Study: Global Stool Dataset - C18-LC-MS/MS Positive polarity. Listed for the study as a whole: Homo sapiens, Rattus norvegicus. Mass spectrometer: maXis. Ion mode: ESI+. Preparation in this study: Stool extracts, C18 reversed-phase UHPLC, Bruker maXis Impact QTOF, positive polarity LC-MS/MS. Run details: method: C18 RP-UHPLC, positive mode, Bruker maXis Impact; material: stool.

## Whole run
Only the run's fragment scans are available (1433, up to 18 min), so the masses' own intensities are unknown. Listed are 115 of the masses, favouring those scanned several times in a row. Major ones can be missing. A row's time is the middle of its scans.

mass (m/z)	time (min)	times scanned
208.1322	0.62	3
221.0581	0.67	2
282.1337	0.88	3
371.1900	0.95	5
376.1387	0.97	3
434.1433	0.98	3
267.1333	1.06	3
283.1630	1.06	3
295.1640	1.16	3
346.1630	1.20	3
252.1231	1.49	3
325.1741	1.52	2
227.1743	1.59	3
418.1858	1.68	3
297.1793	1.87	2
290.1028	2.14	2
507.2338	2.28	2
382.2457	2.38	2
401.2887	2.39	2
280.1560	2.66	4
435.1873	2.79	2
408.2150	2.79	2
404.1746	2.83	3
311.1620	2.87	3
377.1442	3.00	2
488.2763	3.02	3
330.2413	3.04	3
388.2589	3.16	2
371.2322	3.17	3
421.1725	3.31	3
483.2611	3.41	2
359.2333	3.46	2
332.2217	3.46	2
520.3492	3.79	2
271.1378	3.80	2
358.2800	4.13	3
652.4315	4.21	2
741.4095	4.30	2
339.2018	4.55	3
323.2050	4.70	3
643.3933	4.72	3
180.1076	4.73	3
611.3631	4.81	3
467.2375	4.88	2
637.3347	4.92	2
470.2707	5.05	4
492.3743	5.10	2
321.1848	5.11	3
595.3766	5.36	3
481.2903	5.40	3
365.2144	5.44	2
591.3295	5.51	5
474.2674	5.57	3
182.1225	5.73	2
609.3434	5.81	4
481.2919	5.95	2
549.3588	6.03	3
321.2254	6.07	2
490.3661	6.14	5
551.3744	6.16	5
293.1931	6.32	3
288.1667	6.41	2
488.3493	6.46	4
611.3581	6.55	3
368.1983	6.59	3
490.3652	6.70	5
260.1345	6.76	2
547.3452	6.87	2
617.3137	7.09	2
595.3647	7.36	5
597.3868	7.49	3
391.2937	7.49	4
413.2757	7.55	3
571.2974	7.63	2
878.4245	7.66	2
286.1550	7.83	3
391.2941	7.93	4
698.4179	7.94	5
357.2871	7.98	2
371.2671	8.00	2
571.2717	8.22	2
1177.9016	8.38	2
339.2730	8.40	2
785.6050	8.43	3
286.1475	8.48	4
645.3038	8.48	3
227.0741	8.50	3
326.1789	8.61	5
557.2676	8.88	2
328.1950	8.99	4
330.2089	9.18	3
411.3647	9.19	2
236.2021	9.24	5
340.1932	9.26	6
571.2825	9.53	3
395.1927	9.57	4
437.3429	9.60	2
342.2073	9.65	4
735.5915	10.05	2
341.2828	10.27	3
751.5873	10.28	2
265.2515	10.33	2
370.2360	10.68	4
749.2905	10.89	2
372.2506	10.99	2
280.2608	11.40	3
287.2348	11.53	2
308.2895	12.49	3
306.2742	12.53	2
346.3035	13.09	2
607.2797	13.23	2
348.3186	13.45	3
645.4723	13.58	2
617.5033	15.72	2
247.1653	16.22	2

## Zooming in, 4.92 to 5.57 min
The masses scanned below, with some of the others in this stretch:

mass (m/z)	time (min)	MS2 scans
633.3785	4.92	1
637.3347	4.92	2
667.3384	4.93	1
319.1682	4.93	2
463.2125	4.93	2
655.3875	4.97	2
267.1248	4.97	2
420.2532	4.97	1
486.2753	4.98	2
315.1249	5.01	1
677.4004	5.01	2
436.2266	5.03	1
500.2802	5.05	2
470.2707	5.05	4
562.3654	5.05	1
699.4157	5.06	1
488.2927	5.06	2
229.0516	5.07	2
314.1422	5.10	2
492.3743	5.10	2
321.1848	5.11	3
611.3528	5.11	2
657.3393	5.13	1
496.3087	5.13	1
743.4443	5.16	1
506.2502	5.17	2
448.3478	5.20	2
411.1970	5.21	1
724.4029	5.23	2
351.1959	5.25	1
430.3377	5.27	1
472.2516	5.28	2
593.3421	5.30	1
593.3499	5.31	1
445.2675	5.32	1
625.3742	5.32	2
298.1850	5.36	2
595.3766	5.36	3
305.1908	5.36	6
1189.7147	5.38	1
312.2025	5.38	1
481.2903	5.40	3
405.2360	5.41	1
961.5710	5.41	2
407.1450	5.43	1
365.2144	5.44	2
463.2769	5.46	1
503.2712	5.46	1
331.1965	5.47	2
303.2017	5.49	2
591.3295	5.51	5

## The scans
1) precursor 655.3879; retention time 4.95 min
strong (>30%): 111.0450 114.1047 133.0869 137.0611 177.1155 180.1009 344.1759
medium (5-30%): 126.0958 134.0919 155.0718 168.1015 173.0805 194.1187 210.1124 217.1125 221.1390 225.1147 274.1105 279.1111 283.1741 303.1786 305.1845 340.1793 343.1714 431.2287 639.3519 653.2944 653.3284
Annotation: Small ions: 111.0450 C6H7O2+.

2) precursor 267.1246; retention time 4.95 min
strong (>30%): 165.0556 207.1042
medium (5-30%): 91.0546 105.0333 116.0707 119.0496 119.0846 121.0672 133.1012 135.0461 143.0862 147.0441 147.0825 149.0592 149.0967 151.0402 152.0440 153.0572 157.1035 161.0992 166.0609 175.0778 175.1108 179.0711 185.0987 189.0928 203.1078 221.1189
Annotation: Tentative composition C14H19O5+. This scan alone may not settle the call. Confidence 0.81.
Fragment ions:
  91.0546: C7H7+ (loss of C7H12O5)
  105.0333: C7H5O+ (loss of C7H14O4)
  119.0496: C8H7O+ (loss of C6H12O4)
  119.0846: C9H11+ (loss of C5H8O5)
  133.1012: C10H13+ (loss of C4H6O5)
  143.0862: C11H11+ (loss of C3H8O5)
  147.0441: C9H7O2+ (loss of C5H12O3)
  149.0592: C9H9O2+ (loss of C5H10O3)
  149.0967: C10H13O+ (loss of C4H6O4)
  165.0556: C9H9O3+ (loss of C5H10O2)
  175.1108: C12H15O+ (loss of C2H4O4)
  179.0711: C10H11O3+ (loss of C4H8O2)
  203.1078: C13H15O2+ (loss of CH2O2 + H2O)

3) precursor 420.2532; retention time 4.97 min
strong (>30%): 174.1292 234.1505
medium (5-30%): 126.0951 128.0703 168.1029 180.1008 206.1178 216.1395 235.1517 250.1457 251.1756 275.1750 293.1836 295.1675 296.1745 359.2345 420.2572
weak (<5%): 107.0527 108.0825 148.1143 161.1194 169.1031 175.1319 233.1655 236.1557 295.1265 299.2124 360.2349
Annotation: Tentative composition C22H34N3O5+.

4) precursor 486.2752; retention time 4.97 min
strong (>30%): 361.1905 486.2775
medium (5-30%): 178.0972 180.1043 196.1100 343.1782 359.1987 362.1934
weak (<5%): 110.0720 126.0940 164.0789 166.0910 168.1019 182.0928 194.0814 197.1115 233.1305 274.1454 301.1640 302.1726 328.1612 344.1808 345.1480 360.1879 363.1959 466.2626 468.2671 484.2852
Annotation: No confident match or formula.

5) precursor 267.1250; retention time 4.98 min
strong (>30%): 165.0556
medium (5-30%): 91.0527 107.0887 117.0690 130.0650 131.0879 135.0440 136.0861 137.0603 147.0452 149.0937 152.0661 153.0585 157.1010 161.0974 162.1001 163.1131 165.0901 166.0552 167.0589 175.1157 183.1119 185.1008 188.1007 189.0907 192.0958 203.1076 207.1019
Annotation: Mass differences fit CH2O2 + H2O to 203.1076. Small ions: 157.1010 C12H13+, 130.0650 C9H8N+.

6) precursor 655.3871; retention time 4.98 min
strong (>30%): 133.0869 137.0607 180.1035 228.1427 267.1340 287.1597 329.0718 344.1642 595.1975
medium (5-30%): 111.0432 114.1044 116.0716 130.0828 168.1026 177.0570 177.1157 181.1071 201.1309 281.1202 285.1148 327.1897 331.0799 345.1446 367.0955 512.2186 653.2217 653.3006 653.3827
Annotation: Small ions: 137.0607 C8H9O2+, 116.0716 C5H10NO2+.

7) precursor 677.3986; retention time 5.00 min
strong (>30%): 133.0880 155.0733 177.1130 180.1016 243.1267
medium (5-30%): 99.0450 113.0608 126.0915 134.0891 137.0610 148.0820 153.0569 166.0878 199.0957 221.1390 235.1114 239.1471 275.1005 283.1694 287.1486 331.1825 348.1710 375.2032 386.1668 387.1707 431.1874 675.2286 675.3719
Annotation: Small ions: 99.0450 C5H7O2+.

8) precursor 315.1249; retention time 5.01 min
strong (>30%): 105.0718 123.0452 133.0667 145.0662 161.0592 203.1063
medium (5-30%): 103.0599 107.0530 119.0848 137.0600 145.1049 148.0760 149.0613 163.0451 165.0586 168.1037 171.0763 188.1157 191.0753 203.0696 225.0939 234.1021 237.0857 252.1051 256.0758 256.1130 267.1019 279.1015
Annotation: Tentative composition C18H19O5+. This scan alone may not settle the call. Some main peaks are unassigned, so the spectrum may be mixed.

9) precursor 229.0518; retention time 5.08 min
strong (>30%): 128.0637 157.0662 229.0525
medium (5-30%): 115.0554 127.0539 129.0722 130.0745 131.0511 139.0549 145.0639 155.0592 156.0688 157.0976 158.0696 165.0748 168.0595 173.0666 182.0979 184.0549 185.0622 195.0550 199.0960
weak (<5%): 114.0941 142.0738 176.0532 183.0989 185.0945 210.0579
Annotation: Mass differences fit CO2 to 185.0622. Small ions: 127.0539 C10H7+.

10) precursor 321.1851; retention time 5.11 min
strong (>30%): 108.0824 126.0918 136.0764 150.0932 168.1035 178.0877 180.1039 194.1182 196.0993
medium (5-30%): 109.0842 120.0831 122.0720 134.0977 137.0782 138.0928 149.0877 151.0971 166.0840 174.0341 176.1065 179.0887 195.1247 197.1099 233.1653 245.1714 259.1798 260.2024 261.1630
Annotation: Mass differences fit C2H4O2 to 261.1630. Small ions: 126.0918 C7H12NO+.

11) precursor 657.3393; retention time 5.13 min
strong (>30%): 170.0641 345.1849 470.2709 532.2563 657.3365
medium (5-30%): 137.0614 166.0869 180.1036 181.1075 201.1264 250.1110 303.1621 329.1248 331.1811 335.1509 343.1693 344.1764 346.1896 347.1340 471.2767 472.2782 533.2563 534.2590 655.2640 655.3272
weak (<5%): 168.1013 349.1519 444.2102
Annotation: Tentative composition C35H54KO9+. This ion alone may not settle the call.

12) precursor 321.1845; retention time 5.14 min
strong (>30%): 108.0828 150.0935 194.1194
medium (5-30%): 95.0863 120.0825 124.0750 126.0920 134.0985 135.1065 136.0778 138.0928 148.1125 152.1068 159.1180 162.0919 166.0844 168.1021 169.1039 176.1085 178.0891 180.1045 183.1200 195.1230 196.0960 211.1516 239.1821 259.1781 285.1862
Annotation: Small ions: 148.1125 C10H14N+, 126.0920 C7H12NO+, 95.0863 C7H11+.

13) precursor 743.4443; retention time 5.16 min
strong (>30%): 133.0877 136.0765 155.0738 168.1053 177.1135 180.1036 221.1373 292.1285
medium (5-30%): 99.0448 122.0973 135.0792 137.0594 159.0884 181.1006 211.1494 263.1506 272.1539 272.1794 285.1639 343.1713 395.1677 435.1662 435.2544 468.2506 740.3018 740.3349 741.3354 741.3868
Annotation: Small ions: 136.0765 C8H10NO+, 122.0973 C8H12N+, 99.0448 C5H7O2+. Possible markers: 136.0765 (tyrosine immonium).

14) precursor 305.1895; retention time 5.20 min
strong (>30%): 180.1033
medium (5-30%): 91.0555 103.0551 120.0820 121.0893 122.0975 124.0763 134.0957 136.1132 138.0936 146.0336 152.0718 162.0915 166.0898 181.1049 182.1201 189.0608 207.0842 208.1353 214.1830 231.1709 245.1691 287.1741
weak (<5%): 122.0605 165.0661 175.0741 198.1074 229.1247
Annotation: Small ions: 103.0551 C8H7+.

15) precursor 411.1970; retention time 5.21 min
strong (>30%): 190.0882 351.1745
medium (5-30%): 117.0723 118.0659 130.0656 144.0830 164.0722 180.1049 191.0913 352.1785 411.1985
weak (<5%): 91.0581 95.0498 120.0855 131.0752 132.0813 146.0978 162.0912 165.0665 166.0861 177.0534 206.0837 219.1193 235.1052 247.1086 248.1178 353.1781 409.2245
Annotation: Tentative composition C19H32NaO8+. This spectrum alone may not be enough to confirm it. Some main peaks are unassigned, so the spectrum may be mixed.

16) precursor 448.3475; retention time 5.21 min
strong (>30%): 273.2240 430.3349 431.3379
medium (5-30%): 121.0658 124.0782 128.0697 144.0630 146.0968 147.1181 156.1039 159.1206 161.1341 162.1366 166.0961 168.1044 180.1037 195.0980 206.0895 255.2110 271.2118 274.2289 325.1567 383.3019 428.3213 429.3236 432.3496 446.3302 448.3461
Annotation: Mass differences fit H2O to 430.3349. Small ions: 146.0968 C10H12N+.

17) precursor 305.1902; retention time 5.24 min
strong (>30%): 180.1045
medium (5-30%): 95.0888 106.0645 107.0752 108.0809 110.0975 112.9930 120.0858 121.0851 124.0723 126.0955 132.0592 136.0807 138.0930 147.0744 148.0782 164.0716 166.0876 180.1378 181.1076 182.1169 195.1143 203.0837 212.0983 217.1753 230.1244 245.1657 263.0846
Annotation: Small ions: 121.0851 C5H13O3+, 110.0975 C7H12N+.

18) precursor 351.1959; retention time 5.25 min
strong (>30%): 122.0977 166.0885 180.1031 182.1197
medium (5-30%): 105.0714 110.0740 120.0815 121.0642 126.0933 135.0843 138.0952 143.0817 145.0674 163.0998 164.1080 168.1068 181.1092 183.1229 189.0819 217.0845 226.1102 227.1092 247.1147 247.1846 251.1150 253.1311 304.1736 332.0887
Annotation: Small ions: 120.0815 C8H10N+.

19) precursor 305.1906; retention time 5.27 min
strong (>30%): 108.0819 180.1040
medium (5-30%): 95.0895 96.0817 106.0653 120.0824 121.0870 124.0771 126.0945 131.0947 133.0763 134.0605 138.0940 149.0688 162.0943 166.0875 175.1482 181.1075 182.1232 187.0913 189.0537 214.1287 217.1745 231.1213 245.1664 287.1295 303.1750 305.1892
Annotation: Small ions: 96.0817 C6H10N+.

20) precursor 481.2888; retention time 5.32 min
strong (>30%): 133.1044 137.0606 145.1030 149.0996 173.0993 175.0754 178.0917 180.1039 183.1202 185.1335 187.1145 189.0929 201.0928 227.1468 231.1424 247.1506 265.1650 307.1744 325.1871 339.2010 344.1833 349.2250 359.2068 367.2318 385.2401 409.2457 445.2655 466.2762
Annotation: Tentative composition C28H42NaO5+. This ion alone may not settle the call. Some main peaks are unassigned, so the spectrum may be mixed.

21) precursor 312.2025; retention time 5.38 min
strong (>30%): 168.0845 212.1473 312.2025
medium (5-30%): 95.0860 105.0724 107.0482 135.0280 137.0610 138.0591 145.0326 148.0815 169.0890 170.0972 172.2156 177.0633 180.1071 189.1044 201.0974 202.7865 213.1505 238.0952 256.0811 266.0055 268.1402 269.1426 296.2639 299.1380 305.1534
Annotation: Small ions: 95.0860 C7H11+.

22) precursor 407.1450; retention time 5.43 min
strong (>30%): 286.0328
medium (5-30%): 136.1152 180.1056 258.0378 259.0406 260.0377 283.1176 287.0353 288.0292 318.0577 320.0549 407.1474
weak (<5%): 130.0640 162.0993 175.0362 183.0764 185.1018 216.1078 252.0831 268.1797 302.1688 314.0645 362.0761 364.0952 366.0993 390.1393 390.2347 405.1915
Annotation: Likely metal adduct ion. Confidence 0.53.

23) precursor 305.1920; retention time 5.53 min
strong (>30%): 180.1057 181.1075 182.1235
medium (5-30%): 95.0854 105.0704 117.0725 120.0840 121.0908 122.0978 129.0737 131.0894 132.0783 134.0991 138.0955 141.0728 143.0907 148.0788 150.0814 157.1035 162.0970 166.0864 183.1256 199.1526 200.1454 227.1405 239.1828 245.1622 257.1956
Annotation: Small ions: 105.0704 C8H9+, 95.0854 C7H11+.

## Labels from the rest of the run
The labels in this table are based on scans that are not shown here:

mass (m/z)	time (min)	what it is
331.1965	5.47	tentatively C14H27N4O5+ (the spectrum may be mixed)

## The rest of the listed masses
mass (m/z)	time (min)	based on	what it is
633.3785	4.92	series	probably a PEG-type polymer or detergent, in a series 44.026 Da apart in neutral mass
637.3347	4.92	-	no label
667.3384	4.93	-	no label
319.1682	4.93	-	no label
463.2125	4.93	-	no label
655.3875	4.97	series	probably a PEG-type polymer or detergent, in a series 44.026 Da apart in neutral mass
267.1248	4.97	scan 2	tentatively C14H19O5+
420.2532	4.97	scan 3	tentatively C22H34N3O5+
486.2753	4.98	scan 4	no label
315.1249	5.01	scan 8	tentatively C18H19O5+ (the spectrum may be mixed)
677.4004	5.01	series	probably a PEG-type polymer or detergent, in a series 44.026 Da apart in neutral mass
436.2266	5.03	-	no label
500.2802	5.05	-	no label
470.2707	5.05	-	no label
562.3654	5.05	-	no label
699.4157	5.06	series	probably a PEG-type polymer or detergent, in a series 44.026 Da apart in neutral mass
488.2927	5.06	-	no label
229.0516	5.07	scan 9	no label
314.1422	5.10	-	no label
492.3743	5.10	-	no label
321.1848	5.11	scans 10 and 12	no label
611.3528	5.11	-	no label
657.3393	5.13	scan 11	tentatively C35H54KO9+
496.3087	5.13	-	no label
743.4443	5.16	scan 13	no label
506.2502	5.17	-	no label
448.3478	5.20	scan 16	no label
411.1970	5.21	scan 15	tentatively C19H32NaO8+ (the spectrum may be mixed)
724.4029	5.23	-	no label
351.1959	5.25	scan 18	no label
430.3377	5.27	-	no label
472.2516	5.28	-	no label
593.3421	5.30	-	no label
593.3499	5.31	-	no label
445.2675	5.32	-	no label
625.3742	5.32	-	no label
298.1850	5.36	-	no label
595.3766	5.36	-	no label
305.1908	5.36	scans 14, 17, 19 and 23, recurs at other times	no label (perhaps background, or a peak's tail)
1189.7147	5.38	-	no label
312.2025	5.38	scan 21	no label
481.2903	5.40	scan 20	tentatively C28H42NaO5+ (the spectrum may be mixed)
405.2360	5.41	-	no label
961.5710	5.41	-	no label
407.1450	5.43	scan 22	probably a metal adduct ion
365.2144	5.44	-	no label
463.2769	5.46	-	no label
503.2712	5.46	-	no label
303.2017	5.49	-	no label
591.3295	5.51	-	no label